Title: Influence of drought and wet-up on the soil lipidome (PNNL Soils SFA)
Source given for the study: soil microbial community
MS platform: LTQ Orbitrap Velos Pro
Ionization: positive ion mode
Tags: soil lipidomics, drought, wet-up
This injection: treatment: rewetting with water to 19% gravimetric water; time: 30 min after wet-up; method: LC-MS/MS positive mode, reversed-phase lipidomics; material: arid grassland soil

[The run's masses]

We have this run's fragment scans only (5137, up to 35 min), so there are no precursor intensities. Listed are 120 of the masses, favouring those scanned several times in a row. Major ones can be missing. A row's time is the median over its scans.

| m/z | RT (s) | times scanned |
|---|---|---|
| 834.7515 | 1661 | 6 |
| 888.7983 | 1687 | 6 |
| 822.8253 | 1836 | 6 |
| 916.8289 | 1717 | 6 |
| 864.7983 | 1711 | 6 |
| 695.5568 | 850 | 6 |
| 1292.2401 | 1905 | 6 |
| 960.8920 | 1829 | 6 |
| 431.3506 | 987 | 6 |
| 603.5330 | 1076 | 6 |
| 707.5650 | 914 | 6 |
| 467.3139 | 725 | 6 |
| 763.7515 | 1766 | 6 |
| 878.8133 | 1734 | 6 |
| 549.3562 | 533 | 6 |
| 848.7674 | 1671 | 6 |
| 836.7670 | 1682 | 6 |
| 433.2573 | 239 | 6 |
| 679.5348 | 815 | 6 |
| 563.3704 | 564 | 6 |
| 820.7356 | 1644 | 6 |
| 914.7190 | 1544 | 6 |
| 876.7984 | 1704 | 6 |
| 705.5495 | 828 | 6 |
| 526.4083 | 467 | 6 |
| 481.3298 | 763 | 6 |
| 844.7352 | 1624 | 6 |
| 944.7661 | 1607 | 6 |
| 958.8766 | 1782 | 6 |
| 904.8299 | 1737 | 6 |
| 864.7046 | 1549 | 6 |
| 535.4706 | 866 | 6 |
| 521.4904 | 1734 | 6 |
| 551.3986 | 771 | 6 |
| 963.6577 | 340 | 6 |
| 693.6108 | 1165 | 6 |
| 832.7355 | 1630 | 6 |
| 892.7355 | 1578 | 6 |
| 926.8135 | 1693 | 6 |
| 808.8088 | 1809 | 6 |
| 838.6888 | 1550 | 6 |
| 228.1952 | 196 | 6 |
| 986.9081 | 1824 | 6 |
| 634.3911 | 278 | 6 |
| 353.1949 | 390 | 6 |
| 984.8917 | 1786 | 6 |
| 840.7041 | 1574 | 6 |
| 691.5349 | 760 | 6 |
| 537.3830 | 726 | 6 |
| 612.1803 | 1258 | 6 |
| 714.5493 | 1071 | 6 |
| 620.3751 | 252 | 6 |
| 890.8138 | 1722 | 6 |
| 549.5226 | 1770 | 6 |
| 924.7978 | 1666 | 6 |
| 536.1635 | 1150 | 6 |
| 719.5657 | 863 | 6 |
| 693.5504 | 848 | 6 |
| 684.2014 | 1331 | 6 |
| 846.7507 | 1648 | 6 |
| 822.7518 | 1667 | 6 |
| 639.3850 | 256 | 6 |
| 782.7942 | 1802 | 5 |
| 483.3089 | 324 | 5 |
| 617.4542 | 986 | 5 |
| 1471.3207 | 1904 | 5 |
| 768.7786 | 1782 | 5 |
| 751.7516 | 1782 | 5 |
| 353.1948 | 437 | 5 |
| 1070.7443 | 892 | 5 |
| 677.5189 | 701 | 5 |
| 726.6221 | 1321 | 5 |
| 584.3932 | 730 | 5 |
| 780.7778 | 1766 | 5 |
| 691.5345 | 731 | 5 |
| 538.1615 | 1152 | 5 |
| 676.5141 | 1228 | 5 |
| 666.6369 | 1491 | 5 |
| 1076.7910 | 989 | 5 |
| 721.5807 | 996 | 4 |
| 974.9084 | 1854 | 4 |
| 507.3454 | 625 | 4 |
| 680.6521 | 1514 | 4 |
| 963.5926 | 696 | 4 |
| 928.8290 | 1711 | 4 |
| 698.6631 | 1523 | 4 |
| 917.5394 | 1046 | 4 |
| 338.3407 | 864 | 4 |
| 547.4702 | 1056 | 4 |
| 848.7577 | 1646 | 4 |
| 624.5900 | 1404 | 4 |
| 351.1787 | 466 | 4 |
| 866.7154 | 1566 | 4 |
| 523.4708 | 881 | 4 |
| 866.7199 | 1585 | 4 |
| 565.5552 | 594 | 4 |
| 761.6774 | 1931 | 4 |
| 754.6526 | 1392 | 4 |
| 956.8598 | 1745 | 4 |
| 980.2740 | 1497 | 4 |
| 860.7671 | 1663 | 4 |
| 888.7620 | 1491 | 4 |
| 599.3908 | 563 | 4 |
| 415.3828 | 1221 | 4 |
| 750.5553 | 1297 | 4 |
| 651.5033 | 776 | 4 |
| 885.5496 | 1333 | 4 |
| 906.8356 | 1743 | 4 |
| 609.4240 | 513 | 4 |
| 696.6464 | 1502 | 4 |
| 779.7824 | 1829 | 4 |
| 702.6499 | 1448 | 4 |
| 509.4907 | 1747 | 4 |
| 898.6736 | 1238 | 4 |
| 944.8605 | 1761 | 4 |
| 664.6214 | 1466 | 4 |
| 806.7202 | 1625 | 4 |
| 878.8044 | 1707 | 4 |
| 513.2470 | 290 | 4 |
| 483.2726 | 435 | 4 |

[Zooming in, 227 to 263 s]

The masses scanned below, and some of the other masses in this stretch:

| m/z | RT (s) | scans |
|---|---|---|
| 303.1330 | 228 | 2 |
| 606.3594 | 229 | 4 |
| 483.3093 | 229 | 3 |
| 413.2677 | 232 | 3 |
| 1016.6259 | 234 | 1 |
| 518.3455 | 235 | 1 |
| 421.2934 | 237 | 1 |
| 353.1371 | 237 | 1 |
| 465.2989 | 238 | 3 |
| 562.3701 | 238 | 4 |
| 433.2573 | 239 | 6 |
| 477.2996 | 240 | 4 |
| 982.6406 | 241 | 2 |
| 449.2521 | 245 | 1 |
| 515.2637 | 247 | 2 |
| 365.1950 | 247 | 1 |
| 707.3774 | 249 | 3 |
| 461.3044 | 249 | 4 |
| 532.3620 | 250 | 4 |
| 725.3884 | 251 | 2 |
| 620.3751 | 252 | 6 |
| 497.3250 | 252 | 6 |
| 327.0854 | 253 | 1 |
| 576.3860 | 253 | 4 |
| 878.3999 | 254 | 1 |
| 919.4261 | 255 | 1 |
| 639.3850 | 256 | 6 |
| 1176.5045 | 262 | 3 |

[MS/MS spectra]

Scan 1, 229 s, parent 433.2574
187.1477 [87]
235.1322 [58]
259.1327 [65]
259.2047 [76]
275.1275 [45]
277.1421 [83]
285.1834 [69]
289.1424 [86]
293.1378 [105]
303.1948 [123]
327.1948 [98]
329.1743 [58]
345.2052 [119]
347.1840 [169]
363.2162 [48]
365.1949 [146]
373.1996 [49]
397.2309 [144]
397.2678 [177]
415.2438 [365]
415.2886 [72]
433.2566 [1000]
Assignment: Likely formula C25H36O6 ([M+H]+, ion C25H37O6+). (p = 0.90).
Fragment ions:
- m/z 187.1477 C14H19+
- m/z 235.1322 C14H19O3+
- m/z 259.1327 C16H19O3+
- m/z 259.2047 C18H27O+
- m/z 275.1275 C16H19O4+
- m/z 277.1421 C16H21O4+
- m/z 285.1834 C19H25O2+
- m/z 289.1424 C17H21O4+
- m/z 293.1378 C16H21O5+
- m/z 303.1948 C19H27O3+
- m/z 327.1948 C21H27O3+
- m/z 329.1743 C20H25O4+
- m/z 345.2052 C21H29O4+
- m/z 347.1840 C20H27O5+
- m/z 363.2162 C21H31O5+
- m/z 365.1949 C20H29O6+
- m/z 373.1996 C22H29O5+
- m/z 433.2566 precursor
Candidates for C25H36O6 [M+H]+, with the chance of each:
- Colupdox a, CC(C)=CCC12CC(C(C)(C)O)OC1=C(CC1OC1(C)C)C(O)=C(C(=O)C(C)C)C2=O 10%
- other 90%

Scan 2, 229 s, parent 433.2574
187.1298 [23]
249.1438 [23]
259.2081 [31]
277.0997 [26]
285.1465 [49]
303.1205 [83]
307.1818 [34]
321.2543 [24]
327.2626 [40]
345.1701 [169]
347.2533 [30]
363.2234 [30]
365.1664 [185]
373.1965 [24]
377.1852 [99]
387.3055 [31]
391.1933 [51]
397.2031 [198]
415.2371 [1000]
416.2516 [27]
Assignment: Tentative composition C25H37O6+. This scan alone may not settle the call. Much of the strong signal is not assigned to this ion.

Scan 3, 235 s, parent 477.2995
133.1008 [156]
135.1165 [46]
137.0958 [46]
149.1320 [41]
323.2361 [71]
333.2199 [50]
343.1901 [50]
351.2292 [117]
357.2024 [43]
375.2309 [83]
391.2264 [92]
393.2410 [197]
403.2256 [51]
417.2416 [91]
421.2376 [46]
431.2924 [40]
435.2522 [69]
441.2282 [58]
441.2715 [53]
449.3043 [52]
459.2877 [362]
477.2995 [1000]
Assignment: Neutral losses: H2O to 459.2877, CO to 449.3043, C3H6 to 435.2522, C4H8 to 421.2376. Tentative formulas, best first: C31H41O4+ 0.88. Under C31H41O4+: assigned product ions: 459.2877 C31H39O3+, 449.3043 C30H41O3+, 435.2522 C28H35O4+, 431.2924 C30H39O2+, 421.2376 C27H33O4+, 417.2416 C28H33O3+, 403.2256 C27H31O3+, 393.2410 C26H33O3+, 391.2264 C26H31O3+, 375.2309 C26H31O2+, 351.2292 C24H31O2+, 343.1901 C21H27O4+, 333.2199 C24H29O+, 323.2361 C23H31O+, 149.1320 C11H17+, 137.0958 C9H13O+, 135.1165 C10H15+, 133.1008 C10H13+.

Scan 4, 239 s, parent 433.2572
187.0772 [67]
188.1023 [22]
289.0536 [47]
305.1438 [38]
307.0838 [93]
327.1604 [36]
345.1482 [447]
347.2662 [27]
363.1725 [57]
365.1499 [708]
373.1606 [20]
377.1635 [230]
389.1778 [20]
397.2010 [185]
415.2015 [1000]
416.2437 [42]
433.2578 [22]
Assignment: The ion is C25H37O6+. This scan alone may not settle the call. Much of the strong signal is not assigned to this ion.

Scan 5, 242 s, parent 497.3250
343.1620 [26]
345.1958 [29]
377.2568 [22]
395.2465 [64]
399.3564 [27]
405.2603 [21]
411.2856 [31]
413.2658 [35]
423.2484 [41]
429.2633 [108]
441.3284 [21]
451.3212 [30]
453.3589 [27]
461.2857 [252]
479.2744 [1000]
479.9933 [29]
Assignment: The ion is C31H45O5+. This scan alone may not settle the call. Much of the strong signal is not assigned to this ion.

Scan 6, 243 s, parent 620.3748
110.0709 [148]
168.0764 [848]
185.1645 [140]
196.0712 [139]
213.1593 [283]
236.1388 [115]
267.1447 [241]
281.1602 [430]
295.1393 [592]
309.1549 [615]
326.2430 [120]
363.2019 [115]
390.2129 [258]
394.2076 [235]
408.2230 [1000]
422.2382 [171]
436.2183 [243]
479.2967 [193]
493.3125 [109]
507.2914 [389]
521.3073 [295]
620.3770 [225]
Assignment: Fragments with one fitting formula: 110.0709 C5H8N3+.

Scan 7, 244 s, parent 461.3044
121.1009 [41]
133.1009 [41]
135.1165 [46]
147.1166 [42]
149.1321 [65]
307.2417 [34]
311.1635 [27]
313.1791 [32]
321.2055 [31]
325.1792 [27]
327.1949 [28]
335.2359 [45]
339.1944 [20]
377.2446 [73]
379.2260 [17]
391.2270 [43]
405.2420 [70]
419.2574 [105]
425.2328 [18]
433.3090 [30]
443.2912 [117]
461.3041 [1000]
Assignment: Tentative composition C31H41O3+. Possibly formed in the source. (p = 0.58).
Fragment ions:
- m/z 121.1009 C9H13+
- m/z 133.1009 C10H13+
- m/z 135.1165 C10H15+
- m/z 147.1166 C11H15+
- m/z 149.1321 C11H17+
- m/z 307.2417 C23H31+
- m/z 311.1635 C20H23O3+
- m/z 313.1791 C20H25O3+
- m/z 325.1792 C21H25O3+
- m/z 327.1949 C21H27O3+
- m/z 335.2359 C24H31O+
- m/z 339.1944 C22H27O3+
- m/z 377.2446 C26H33O2+
- m/z 379.2260 C25H31O3+
- m/z 391.2270 C26H31O3+
- m/z 405.2420 C27H33O3+
- m/z 419.2574 C28H35O3+
- m/z 433.3090 C30H41O2+
- m/z 443.2912 C31H39O2+
- m/z 461.3041 precursor

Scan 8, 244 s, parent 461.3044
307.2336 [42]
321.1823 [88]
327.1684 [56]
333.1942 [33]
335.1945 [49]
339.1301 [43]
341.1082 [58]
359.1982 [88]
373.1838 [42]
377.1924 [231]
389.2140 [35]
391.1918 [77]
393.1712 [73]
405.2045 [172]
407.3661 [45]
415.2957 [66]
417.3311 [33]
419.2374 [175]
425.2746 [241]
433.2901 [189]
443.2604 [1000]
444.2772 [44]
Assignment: Tentative composition C31H41O3+. Possibly formed in the source. Much of the strong signal is not assigned to this ion.

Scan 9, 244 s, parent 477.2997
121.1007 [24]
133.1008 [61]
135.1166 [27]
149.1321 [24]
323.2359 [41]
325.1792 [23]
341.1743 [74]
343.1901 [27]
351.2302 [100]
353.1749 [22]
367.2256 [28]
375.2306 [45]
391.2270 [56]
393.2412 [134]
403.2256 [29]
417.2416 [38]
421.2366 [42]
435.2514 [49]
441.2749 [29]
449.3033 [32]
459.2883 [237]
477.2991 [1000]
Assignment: Neutral losses: H2O to 459.2883, C3H6 to 435.2514, C4H8 to 421.2366. Tentative formulas, best first: C31H41O4+ 0.87. Under C31H41O4+: assigned ions: 459.2883 C31H39O3+, 449.3033 C30H41O3+, 435.2514 C28H35O4+, 421.2366 C27H33O4+, 417.2416 C28H33O3+, 403.2256 C27H31O3+, 393.2412 C26H33O3+, 391.2270 C26H31O3+, 375.2306 C26H31O2+, 367.2256 C24H31O3+, 353.1749 C22H25O4+, 351.2302 C24H31O2+, 343.1901 C21H27O4+, 341.1743 C21H25O4+, 325.1792 C21H25O3+, 323.2359 C23H31O+, 149.1321 C11H17+, 135.1166 C10H15+, 133.1008 C10H13+, 121.1007 C9H13+.

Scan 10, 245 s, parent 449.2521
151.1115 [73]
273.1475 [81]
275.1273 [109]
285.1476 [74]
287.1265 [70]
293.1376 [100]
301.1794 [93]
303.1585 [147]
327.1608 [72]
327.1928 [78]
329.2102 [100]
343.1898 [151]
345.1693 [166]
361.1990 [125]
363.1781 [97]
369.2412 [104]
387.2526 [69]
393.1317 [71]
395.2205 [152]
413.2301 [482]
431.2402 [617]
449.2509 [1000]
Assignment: Likely formula C25H36O7 ([M+H]+, ion C25H37O7+). (p = 0.78).
Fragment ions:
- m/z 151.1115 C10H15O+
- m/z 273.1475 C17H21O3+
- m/z 275.1273 C16H19O4+
- m/z 285.1476 C18H21O3+
- m/z 287.1265 C17H19O4+
- m/z 293.1376 C16H21O5+
- m/z 301.1794 C19H25O3+
- m/z 303.1585 C18H23O4+
- m/z 327.1928 C21H27O3+
- m/z 329.2102 C21H29O3+
- m/z 343.1898 C21H27O4+
- m/z 345.1693 C20H25O5+
- m/z 361.1990 C21H29O5+
- m/z 363.1781 C20H27O6+
- m/z 369.2412 C24H33O3+
- m/z 387.2526 C24H35O4+
- m/z 395.2205 C25H31O4+
- m/z 413.2301 C25H33O5+
- m/z 431.2402 C25H35O6+
- m/z 449.2509 precursor

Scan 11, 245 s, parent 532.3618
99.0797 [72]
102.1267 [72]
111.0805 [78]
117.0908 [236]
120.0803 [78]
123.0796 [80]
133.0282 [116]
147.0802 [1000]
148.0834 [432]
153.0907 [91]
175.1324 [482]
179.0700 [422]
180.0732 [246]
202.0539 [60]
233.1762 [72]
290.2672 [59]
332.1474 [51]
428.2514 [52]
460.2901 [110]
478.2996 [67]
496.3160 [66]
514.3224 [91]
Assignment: Fragments with one fitting formula: 120.0803 C8H10N+, 117.0908 C6H13O2+, 111.0805 C7H11O+, 102.1267 C6H16N+.

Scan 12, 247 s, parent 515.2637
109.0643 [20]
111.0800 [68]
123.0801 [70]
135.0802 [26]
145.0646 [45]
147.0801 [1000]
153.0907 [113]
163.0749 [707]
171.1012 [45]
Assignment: Fragments with one fitting formula: 123.0801 C8H11O+, 111.0800 C7H11O+. Tentative formulas, best first: C29H39O8+ 0.31.

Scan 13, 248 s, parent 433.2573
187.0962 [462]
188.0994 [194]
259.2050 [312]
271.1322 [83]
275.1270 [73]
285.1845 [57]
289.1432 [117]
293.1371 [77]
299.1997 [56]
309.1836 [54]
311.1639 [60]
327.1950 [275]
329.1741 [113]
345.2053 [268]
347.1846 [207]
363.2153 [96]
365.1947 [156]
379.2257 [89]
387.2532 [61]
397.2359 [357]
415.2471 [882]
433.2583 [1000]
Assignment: The ion is C25H37O6+. (p = 1.00).
Fragment ions:
- m/z 187.0962 C9H15O4+
- m/z 259.2050 C18H27O+
- m/z 271.1322 C17H19O3+
- m/z 275.1270 C16H19O4+
- m/z 285.1845 C19H25O2+
- m/z 289.1432 C17H21O4+
- m/z 293.1371 C16H21O5+
- m/z 299.1997 C20H27O2+
- m/z 327.1950 C21H27O3+
- m/z 329.1741 C20H25O4+
- m/z 345.2053 C21H29O4+
- m/z 347.1846 C20H27O5+
- m/z 363.2153 C21H31O5+
- m/z 365.1947 C20H29O6+
- m/z 379.2257 C25H31O3+
- m/z 387.2532 C24H35O4+
- m/z 397.2359 C25H33O4+
- m/z 415.2471 C25H35O5+
- m/z 433.2583 precursor

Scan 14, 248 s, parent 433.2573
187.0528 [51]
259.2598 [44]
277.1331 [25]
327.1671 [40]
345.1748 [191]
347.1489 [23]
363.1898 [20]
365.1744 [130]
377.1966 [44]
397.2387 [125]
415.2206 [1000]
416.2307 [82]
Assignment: The ion is C25H37O6+. This scan alone may not settle the call. Much of the strong signal is not assigned to this ion.

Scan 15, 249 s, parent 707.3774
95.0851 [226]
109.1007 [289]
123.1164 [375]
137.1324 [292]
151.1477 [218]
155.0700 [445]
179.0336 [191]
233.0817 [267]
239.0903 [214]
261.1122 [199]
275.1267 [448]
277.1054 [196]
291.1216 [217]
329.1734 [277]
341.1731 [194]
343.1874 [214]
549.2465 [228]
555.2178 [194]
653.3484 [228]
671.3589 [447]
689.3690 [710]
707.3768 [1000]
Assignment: Neutral losses: H2O to 689.3690, 2 H2O to 671.3589, 3 H2O to 653.3484. Tentative formulas, best first: C41H55O10+ 0.80; C42H51N4O6+ 0.17. The first would be C41H54O10 as [M+H]+. Under C41H55O10+: assigned ions: 689.3690 C41H53O9+, 671.3589 C41H51O8+, 653.3484 C41H49O7+, 555.2178 C30H35O10+, 549.2465 C32H37O8+, 341.1731 C21H25O4+, 329.1734 C20H25O4+, 291.1216 C16H19O5+, 277.1054 C15H17O5+, 275.1267 C16H19O4+, 261.1122 C15H17O4+, 239.0903 C12H15O5+, 179.0336 C9H7O4+, 155.0700 C8H11O3+, 151.1477 C11H19+, 137.1324 C10H17+, 123.1164 C9H15+, 109.1007 C8H13+, 95.0851 C7H11+.

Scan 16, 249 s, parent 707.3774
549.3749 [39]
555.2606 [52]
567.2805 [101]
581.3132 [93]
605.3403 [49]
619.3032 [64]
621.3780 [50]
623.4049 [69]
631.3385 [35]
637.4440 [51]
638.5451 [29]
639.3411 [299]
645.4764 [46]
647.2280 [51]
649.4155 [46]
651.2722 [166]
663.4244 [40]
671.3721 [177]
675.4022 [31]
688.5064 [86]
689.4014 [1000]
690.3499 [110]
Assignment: Tentative composition C42H51N4O6+. Much of the strong signal is not assigned to this ion.

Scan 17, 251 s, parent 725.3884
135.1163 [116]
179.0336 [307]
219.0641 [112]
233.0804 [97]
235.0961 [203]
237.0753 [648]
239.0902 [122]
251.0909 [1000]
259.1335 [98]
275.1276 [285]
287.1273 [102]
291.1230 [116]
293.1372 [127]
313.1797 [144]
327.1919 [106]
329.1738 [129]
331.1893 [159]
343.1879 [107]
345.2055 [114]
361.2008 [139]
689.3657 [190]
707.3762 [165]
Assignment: Neutral losses: H2O to 707.3762, 2 H2O to 689.3657. Tentative formulas, best first: C41H57O11+ 0.77. The first would be C41H56O11 as [M+H]+. Under C41H57O11+: peaks explained: 707.3762 C41H55O10+, 689.3657 C41H53O9+, 361.2008 C21H29O5+, 345.2055 C21H29O4+, 343.1879 C21H27O4+, 331.1893 C20H27O4+, 329.1738 C20H25O4+, 313.1797 C20H25O3+, 293.1372 C16H21O5+, 291.1230 C16H19O5+, 287.1273 C17H19O4+, 275.1276 C16H19O4+, 251.0909 C13H15O5+, 239.0902 C12H15O5+, 237.0753 C12H13O5+, 235.0961 C13H15O4+, 233.0804 C13H13O4+, 219.0641 C12H11O4+, 179.0336 C9H7O4+, 135.1163 C10H15+.

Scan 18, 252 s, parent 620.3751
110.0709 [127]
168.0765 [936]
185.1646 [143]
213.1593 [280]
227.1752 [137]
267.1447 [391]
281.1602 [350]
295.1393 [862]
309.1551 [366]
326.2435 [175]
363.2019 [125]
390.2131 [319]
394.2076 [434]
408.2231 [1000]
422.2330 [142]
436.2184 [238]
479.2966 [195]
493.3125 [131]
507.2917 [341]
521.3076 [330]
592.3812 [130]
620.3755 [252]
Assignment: Neutral losses: CO to 592.3812. Fragments with one fitting formula: 110.0709 C5H8N3+.

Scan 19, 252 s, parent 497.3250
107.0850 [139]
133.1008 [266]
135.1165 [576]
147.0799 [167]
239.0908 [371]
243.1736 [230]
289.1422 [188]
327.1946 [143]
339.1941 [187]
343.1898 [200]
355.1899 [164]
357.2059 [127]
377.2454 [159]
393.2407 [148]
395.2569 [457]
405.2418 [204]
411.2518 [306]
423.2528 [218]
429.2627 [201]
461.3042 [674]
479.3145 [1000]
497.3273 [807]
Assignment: The ion is C31H45O5+. (p = 0.92).
Fragment ions:
- m/z 107.0850 C8H11+
- m/z 133.1008 C10H13+
- m/z 135.1165 C10H15+
- m/z 147.0799 C10H11O+
- m/z 239.0908 C12H15O5+
- m/z 243.1736 C17H23O+
- m/z 289.1422 C17H21O4+
- m/z 327.1946 C21H27O3+
- m/z 339.1941 C22H27O3+
- m/z 343.1898 C21H27O4+
- m/z 355.1899 C22H27O4+
- m/z 357.2059 C22H29O4+
- m/z 377.2454 C26H33O2+
- m/z 393.2407 C26H33O3+
- m/z 395.2569 C26H35O3+
- m/z 411.2518 C26H35O4+
- m/z 423.2528 C27H35O4+
- m/z 429.2627 C26H37O5+
- m/z 461.3042 C31H41O3+
- m/z 479.3145 C31H43O4+
- m/z 497.3273 precursor

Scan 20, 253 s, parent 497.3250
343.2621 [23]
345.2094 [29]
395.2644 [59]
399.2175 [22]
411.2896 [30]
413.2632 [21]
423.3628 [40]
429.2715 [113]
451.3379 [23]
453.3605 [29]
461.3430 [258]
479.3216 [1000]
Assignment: The ion is C31H45O5+. This scan alone may not settle the call.

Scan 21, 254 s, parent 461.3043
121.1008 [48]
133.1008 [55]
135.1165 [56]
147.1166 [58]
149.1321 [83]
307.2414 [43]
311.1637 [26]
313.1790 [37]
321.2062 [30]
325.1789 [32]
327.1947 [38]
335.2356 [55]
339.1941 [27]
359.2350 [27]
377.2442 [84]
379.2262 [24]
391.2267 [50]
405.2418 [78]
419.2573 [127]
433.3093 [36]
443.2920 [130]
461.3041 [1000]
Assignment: Neutral losses: CO to 433.3093, C3H6 to 419.2573, C4H8 to 405.2418. Fragments with one fitting formula: 149.1321 C11H17+, 147.1166 C11H15+, 135.1165 C10H15+, 133.1008 C10H13+, 121.1008 C9H13+.

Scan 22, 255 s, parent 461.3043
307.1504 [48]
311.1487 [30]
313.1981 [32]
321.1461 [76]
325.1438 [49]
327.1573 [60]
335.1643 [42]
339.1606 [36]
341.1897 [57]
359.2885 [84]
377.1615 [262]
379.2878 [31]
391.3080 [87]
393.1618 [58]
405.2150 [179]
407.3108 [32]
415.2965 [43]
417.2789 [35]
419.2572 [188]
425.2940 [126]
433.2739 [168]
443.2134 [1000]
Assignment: Neutral losses: C2H4 to 433.2739, C3H6 to 419.2572.

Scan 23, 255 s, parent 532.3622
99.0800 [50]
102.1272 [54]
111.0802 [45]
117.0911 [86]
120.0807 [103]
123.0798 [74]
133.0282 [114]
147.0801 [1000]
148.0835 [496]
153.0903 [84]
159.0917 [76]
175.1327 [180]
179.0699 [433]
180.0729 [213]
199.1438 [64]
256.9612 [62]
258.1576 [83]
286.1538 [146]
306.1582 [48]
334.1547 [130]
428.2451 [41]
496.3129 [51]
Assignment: Fragments with one fitting formula: 120.0807 C8H10N+, 117.0911 C6H13O2+, 102.1272 C6H16N+.

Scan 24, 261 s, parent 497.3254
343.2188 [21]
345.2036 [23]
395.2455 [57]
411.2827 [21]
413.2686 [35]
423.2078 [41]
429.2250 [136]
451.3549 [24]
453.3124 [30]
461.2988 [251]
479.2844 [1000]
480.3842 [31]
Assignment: The ion is C31H45O5+. This scan alone may not settle the call. Much of the strong signal is not assigned to this ion.

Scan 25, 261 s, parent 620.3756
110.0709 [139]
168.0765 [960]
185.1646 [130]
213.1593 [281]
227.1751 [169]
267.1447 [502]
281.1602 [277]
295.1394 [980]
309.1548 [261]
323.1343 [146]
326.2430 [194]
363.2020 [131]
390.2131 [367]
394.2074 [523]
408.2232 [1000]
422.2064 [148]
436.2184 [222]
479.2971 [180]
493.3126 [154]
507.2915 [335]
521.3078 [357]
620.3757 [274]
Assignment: Fragments with one fitting formula: 110.0709 C5H8N3+.

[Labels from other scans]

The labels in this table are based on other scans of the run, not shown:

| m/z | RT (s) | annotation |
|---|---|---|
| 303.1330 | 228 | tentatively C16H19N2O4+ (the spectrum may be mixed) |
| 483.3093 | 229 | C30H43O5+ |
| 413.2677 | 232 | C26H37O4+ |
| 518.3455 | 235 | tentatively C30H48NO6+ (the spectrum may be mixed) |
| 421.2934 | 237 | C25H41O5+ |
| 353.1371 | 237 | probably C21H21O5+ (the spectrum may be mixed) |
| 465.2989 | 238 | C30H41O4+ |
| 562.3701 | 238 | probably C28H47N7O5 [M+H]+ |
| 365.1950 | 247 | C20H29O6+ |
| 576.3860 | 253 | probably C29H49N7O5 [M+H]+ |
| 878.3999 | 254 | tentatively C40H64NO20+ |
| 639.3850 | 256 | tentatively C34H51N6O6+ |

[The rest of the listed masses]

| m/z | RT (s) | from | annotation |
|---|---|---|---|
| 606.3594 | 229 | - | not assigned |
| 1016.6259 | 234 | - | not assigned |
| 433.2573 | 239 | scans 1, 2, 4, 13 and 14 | probably C25H36O6 [M+H]+ |
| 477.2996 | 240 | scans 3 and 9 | not assigned |
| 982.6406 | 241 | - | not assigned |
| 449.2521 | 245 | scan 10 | probably C25H36O7 [M+H]+ |
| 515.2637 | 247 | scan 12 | not assigned |
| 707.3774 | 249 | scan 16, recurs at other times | tentatively C42H51N4O6+ (the spectrum may be mixed) (perhaps background, or a peak's tail) |
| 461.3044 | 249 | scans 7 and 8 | tentatively C31H41O3+ |
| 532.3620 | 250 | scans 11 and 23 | not assigned |
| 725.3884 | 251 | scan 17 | not assigned |
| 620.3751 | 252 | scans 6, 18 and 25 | not assigned |
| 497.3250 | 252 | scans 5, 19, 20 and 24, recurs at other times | probably C31H45O5+ (the spectrum may be mixed) (perhaps background, or a peak's tail) |
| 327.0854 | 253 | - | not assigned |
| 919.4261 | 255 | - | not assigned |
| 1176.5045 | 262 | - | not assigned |